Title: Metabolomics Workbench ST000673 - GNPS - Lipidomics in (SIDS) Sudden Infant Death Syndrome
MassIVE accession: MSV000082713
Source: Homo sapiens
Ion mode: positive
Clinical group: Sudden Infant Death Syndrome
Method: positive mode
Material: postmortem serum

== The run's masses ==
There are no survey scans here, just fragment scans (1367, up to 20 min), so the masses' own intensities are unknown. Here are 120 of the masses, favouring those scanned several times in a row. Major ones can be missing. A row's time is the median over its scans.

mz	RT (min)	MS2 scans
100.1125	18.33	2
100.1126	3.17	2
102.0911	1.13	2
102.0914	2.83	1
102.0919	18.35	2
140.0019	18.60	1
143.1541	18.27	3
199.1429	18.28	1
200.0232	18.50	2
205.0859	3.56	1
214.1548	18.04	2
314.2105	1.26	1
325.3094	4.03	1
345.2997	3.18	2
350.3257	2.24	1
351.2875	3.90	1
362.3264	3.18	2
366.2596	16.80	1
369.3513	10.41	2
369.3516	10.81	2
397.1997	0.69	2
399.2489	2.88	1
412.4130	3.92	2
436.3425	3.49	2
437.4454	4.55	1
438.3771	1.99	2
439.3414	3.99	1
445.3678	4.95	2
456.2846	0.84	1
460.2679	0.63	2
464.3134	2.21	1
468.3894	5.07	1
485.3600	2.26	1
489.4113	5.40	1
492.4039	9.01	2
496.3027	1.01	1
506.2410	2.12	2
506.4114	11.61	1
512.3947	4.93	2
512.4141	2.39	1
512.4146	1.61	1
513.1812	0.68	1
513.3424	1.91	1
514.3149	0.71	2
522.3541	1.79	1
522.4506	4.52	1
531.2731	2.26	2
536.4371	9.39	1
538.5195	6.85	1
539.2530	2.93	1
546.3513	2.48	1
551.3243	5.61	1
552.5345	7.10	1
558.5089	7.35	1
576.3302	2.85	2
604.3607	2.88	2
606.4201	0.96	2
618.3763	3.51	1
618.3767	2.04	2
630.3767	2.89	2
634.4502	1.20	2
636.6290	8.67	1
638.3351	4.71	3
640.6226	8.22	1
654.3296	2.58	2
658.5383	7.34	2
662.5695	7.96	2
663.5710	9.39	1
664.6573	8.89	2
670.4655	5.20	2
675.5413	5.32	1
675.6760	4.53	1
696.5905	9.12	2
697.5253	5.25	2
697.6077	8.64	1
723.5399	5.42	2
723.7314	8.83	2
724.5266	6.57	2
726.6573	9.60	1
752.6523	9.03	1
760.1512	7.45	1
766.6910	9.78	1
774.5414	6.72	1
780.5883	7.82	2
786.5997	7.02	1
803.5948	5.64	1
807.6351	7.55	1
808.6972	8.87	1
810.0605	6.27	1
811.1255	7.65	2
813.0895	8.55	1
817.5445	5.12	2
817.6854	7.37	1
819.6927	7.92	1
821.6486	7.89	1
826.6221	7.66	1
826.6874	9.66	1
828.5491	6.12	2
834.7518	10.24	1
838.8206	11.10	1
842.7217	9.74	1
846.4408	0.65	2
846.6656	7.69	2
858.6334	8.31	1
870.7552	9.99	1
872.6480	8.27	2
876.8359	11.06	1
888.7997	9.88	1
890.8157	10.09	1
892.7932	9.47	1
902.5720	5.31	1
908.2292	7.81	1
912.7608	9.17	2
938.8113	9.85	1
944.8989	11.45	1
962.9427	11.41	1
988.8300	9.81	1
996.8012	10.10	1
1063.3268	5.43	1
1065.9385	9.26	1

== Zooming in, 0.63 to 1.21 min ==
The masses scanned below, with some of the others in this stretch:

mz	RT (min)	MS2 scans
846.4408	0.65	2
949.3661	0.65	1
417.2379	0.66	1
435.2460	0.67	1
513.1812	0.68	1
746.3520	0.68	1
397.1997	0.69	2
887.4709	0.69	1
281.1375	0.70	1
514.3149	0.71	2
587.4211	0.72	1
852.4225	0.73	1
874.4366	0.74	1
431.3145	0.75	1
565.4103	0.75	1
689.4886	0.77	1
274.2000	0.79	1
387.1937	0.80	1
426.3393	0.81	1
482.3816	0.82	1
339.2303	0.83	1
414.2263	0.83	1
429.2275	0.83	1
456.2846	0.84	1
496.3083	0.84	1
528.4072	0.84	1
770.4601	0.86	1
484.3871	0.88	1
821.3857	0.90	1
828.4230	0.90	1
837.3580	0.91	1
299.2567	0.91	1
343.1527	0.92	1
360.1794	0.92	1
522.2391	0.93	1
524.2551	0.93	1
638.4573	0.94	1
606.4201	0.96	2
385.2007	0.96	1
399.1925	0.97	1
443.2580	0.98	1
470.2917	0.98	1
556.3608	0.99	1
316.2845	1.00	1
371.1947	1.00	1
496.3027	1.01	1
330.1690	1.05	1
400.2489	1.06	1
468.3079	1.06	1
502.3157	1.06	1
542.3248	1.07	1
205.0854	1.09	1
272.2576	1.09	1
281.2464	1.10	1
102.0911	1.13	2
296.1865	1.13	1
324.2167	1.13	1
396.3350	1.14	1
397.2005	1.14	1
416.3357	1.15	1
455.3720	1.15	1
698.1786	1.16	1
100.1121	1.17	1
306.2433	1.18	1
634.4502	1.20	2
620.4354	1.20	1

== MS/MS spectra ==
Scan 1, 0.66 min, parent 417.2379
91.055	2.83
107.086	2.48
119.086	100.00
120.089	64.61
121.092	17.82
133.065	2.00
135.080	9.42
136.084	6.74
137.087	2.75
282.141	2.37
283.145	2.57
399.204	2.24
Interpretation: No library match. Tentative formulas, best first: C23H33N2O5+ 0.25. Fragments with one fitting formula: 119.086 C9H11+.

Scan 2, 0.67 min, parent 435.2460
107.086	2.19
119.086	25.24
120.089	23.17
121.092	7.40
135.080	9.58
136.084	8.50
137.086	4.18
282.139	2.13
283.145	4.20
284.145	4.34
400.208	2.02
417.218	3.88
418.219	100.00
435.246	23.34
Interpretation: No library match. Tentative formulas, best first: C21H36N2NaO6+ 0.37. Mass differences fit NH3 to 418.219. Fragments with one fitting formula: 119.086 C9H11+.

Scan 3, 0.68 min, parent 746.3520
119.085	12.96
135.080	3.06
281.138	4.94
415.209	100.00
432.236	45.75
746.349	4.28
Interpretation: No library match. Tentative formulas, best first: C42H52NO11+ 0.14. Fragments with one fitting formula: 119.085 C9H11+.

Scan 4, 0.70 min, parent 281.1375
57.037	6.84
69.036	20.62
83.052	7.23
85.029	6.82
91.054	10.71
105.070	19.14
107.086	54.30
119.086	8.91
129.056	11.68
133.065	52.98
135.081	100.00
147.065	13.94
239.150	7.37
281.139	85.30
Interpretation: Ion formula C15H21O5+; adduct and structure open.
Peak assignments:
  281.139 C15H21O5+ (precursor)
  147.065 C6H11O4+
  135.081 C9H11O+
  133.065 C9H9O+
  119.086 C9H11+
  107.086 C8H11+
  105.070 C8H9+
  91.054 C7H7+
  85.029 C4H5O2+

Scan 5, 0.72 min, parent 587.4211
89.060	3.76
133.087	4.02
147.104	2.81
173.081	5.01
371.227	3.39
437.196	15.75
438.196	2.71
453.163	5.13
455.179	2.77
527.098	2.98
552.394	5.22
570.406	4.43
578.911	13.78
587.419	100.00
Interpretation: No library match. Formula: undetermined. Fragments with one fitting formula: 133.087 C6H13O3+, 89.060 C4H9O2+. Possible markers: 133.087 (polyethylene glycol unit), 89.060 (polyethylene glycol unit).

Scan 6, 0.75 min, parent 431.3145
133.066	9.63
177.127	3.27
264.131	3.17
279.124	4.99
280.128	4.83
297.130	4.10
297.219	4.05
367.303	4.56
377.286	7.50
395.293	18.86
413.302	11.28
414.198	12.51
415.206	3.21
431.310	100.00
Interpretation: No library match. Formula: undetermined. Mass differences fit 2 H2O to 395.293.

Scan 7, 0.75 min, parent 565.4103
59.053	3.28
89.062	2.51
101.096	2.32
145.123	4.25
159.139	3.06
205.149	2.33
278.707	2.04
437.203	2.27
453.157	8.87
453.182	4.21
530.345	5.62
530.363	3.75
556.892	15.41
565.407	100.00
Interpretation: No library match. Formula: undetermined. Fragments with one fitting formula: 145.123 C8H17O2+.

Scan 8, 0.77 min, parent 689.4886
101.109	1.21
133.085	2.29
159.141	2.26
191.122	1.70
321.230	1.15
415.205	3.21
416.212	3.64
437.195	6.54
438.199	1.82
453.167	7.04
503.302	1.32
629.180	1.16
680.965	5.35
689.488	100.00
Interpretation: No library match. Formula: undetermined.

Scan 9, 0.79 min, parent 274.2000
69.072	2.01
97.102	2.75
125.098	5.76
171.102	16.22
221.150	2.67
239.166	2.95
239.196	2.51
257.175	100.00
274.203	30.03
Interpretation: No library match. Tentative formulas, best first: C14H28NO4+ 0.86. Assuming C14H28NO4+: fragment formulas: 257.175 C14H25O4+, 171.102 C9H15O3+. Mass differences fit NH3 to 257.175.

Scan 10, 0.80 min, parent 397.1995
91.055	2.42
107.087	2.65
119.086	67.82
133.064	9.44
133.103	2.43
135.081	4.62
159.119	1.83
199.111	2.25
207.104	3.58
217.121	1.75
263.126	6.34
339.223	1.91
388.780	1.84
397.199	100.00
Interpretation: Ion formula C24H29O5+; adduct and structure open.
Peak assignments:
  397.199 C24H29O5+ (precursor)
  135.081 C9H11O+
  133.064 C9H9O+
  119.086 C9H11+
Chance of each structure for C24H30O6 [M+H-H2O]+:
  Dimethyldibenzylidene sorbitol, Cc1ccc(C2OC3COC(c4ccc(C)c(C)c4)OC3C(C(O)CO)O2)cc1C: 21%
  Cc1ccc(C)c(C2OC3COC(c4cc(C)ccc4C)OC3C(C(O)CO)O2)c1: 4%
  other: 75%

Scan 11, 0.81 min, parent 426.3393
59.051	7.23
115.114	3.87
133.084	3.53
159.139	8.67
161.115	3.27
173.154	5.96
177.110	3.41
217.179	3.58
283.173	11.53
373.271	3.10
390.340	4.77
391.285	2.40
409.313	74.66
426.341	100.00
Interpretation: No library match. Tentative formulas, best first: C25H48NO2S+ 0.22. Mass differences fit NH3 to 409.313. Fragments with one fitting formula: 159.139 C9H19O2+.

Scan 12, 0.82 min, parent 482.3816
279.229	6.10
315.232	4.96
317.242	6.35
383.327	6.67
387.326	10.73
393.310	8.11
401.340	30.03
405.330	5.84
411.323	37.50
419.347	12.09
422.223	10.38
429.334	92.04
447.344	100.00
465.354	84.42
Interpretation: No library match. Formula: undetermined. Mass differences fit NH3 to 465.354, H2O + NH3 to 447.344.

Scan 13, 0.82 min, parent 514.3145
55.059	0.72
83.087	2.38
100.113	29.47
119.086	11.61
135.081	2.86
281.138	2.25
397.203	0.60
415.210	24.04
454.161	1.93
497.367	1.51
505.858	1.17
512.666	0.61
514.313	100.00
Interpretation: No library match. Formula: undetermined. Fragments with one fitting formula: 135.081 C9H11O+, 119.086 C9H11+.

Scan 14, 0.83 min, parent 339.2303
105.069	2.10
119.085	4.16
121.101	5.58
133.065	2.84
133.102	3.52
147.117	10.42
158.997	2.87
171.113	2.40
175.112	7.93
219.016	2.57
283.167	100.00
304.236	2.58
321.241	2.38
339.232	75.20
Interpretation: Ion formula C23H31O2+; adduct and structure open.
Peak assignments:
  339.232 C23H31O2+ (precursor)
  283.167 C19H23O2+ (loss of C4H8)
  175.112 C12H15O+
  147.117 C11H15+
  121.101 C9H13+
  119.085 C9H11+

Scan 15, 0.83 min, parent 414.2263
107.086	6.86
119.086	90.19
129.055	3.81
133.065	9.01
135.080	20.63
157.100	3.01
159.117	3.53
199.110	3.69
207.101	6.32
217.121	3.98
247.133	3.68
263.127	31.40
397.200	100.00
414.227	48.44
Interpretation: Ion formula C24H32NO5+; adduct and structure open.
Peak assignments:
  414.227 C24H32NO5+ (precursor)
  397.200 C24H29O5+ (loss of NH3)
  263.127 C15H19O4+
  207.101 C12H15O3+
  135.080 C9H11O+
  133.065 C9H9O+
  119.086 C9H11+
  107.086 C8H11+

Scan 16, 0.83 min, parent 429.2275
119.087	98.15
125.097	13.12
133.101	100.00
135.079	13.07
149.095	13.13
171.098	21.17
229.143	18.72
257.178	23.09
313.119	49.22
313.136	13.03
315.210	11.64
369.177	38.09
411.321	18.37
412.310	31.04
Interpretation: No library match. Formula: undetermined. Fragments with one fitting formula: 133.101 C10H13+.

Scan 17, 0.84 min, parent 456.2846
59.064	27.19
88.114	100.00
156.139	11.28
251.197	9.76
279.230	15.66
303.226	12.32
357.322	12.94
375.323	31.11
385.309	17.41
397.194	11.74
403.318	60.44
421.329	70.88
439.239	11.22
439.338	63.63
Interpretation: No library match. Formula: undetermined. Fragments with one fitting formula: 156.139 C9H18NO+.

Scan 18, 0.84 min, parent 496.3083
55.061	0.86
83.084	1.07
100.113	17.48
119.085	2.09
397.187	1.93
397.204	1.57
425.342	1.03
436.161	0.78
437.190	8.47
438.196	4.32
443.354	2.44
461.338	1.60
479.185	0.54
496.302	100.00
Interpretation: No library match. Formula: undetermined. Fragments with one fitting formula: 119.085 C9H11+, 100.113 C6H14N+.

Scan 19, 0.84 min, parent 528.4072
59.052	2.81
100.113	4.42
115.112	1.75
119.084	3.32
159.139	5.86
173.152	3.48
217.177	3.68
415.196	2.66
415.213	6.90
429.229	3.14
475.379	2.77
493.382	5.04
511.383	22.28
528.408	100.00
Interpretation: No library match. Formula: undetermined. Mass differences fit NH3 to 511.383. Fragments with one fitting formula: 100.113 C6H14N+.

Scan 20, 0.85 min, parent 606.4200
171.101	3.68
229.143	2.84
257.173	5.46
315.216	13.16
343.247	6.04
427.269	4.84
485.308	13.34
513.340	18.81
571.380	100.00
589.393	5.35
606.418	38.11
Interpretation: C31H60NO10+; most likely C31H56O10 as [M+NH4]+. No structure assigned.
Peak assignments:
  606.418 C31H60NO10+ (precursor)
  589.393 C31H57O10+ (loss of NH3)
  571.380 C31H55O9+ (loss of H2O + NH3)
  513.340 C28H49O8+
  343.247 C19H35O5+
  315.216 C17H31O5+
  257.173 C14H25O4+

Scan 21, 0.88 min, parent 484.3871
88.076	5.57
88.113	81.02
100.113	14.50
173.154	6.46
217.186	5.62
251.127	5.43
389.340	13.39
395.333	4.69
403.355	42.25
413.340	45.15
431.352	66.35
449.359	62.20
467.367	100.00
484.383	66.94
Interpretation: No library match. Formula: undetermined. Fragments with one fitting formula: 173.154 C10H21O2+, 100.113 C6H14N+, 88.076 C4H10NO+.

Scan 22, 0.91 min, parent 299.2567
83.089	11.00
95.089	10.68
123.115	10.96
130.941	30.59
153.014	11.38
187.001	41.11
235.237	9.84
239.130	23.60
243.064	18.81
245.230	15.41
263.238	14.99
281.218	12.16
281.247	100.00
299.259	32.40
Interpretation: Ion formula probably C18H35O3+. Another ion of the same compound would help confirm this.

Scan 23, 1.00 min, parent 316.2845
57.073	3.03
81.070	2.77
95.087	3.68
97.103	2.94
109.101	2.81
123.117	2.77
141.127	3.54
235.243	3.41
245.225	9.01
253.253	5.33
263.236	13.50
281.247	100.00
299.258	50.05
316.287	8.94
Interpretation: C18H38NO3+; most likely C18H34O3 as [M+NH4]+. No structure assigned. Class: Fatty Acyls.
Peak assignments:
  316.287 C18H38NO3+ (precursor)
  299.258 C18H35O3+ (loss of NH3)
  281.247 C18H33O2+ (loss of H2O + NH3)
  263.236 C18H31O+ (loss of 2 H2O + NH3)
  253.253 C17H33O+ (loss of CH5NO2)
  245.225 C18H29+
Chance of each structure for C18H34O3 [M+NH4]+:
  10-Oxooctadecanoic acid, CCCCCCCCC(=O)CCCCCCCCC(=O)O: 19%
  FA 18:1+1O, CCCCCCCCC1OC1CCCCCCCC(=O)O: 13%
  9-Oxooctadecanoic acid, CCCCCCCCCC(=O)CCCCCCCC(=O)O: 10%
  8-oxo-octadecanoic acid, CCCCCCCCCCC(=O)CCCCCCC(=O)O: 3%
  12-Oxooctadecanoic acid, CCCCCCC(=O)CCCCCCCCCCC(=O)O: 3%
  other: 52%

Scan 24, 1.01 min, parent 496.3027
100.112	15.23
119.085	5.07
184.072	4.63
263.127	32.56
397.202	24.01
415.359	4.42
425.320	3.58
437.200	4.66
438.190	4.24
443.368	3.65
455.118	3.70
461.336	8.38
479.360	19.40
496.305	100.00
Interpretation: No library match. Formula: undetermined. Fragments with one fitting formula: 119.085 C9H11+, 100.112 C6H14N+.

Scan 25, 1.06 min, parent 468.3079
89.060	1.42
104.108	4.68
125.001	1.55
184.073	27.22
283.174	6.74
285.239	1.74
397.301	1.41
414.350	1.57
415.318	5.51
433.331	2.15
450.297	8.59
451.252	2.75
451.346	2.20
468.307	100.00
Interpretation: Level 3: LPC 14:0 | C22H46NO7P | [M+H]+.
Peak assignments:
  468.307 C22H47NO7P+ (precursor)
  450.297 C22H45NO6P+ (loss of H2O)
  184.073 C5H15NO4P+
  104.108 C5H14NO+
  89.060 C4H9O2+

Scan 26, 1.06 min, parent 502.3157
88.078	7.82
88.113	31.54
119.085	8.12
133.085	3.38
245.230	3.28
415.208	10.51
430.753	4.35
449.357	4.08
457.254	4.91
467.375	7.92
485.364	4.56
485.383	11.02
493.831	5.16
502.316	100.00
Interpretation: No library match. Formula: undetermined. Fragments with one fitting formula: 119.085 C9H11+.

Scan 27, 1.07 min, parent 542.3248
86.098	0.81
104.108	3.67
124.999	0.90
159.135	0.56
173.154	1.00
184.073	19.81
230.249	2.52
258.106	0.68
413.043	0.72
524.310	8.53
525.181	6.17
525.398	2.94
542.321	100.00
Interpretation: Lipid: LPC 20:5 (C28H48NO7P, [M+H]+).
Peak assignments:
  542.321 C28H49NO7P+ (precursor)
  230.249 C14H32NO+
  184.073 C5H15NO4P+
  173.154 C10H21O2+
  124.999 C2H6O4P+
  104.108 C5H14NO+

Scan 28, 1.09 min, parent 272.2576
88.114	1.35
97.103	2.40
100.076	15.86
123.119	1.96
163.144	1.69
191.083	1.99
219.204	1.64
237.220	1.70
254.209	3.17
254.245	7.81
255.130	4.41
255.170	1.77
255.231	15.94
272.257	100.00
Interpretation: C16H34NO2+; most likely C16H33NO2 as [M+H]+. No structure assigned.
Peak assignments:
  272.257 C16H34NO2+ (precursor)
  255.231 C16H31O2+ (loss of NH3)
  237.220 C16H29O+ (loss of H2O + NH3)
  100.076 C5H10NO+
Chance of each structure for C16H33NO2 [M+H]+:
  Myristoyl Ethanolamide, CCCCCCCCCCCCCC(=O)NCCO: 24%
  other: 76%

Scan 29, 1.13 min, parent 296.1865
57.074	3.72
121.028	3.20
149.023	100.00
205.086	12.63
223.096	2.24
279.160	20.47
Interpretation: Dibutyl phthalate, CCCCOC(=O)c1ccccc1C(=O)OCCCC or a close isomer (C16H22O4, [M+NH4]+). Class: Benzene and substituted derivatives.
Peak assignments:
  279.160 C16H23O4+ (loss of NH3)
  149.023 C8H5O3+

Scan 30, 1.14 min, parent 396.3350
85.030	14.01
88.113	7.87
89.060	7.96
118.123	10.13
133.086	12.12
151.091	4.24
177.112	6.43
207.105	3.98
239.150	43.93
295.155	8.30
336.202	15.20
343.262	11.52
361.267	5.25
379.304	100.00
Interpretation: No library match. Formula: undetermined. Fragments with one fitting formula: 133.086 C6H13O3+, 118.123 C6H16NO+, 89.060 C4H9O2+, 88.113 C5H14N+.

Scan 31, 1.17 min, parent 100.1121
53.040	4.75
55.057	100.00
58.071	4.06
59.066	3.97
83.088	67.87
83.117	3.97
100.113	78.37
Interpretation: Ion formula probably C6H14N+. A better scan would help confirm this.

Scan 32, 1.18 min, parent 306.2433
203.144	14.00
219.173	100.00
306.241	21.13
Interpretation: Ion formula C19H32NO2+; adduct and structure open. Class: Benzene and substituted derivatives.
Peak assignments:
  306.241 C19H32NO2+ (precursor)
  219.173 C15H23O+ (loss of C4H9NO)
  203.144 C14H19O+

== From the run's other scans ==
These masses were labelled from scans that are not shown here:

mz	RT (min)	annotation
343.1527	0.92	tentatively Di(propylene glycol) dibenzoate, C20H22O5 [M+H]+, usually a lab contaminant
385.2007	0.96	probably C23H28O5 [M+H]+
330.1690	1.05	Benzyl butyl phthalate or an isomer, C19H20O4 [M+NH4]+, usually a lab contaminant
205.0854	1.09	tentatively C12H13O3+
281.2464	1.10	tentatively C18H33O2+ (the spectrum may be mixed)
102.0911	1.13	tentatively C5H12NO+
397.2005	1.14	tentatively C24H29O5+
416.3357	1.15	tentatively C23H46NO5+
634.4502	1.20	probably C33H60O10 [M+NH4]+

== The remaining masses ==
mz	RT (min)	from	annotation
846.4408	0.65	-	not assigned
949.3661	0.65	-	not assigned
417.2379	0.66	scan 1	not assigned
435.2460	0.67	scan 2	not assigned
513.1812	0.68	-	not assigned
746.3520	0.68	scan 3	not assigned
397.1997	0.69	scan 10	C24H29O5+
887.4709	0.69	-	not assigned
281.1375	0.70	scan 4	C15H21O5+
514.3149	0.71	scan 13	not assigned
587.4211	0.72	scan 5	not assigned
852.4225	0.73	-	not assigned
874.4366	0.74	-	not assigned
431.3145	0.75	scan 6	not assigned
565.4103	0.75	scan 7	not assigned
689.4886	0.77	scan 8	not assigned
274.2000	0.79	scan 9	not assigned
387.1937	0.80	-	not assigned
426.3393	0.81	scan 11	not assigned
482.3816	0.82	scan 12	not assigned
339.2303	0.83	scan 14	C23H31O2+
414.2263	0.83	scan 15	C24H32NO5+
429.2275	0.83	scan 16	not assigned
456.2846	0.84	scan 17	not assigned
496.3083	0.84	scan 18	not assigned
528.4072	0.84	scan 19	not assigned
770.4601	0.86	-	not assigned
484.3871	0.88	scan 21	not assigned
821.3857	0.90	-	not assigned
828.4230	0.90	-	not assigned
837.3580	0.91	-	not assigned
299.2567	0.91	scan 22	tentatively C18H35O3+
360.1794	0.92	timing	probably [M+NH4]+ of the molecule that gives 343.1527 (tentatively Di(propylene glycol) dibenzoate), usually a lab contaminant
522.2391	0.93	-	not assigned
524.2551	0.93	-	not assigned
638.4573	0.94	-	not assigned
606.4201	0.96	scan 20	probably C31H56O10 [M+NH4]+
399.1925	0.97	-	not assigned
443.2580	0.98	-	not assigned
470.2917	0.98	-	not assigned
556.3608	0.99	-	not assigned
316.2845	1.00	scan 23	probably C18H34O3 [M+NH4]+
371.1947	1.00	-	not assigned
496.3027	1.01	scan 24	not assigned
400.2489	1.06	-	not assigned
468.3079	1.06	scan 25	LPC 14:0, C22H46NO7P [M+H]+
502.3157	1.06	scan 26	not assigned
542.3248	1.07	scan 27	LPC 20:5, C28H48NO7P [M+H]+
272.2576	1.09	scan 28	probably C16H33NO2 [M+H]+
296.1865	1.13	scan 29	Dibutyl phthalate or an isomer, C16H22O4 [M+NH4]+, usually a lab contaminant
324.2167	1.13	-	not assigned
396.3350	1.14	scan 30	not assigned
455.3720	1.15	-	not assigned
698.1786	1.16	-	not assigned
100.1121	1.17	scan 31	tentatively C6H14N+
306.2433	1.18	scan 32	C19H32NO2+
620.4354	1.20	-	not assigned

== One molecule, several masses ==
- At 0.92 min, 2 masses probably come from one molecule, tentatively Di(propylene glycol) dibenzoate (C20H22O5), usually a lab contaminant: 343.1527 [M+H]+ and 360.1794 [M+NH4]+.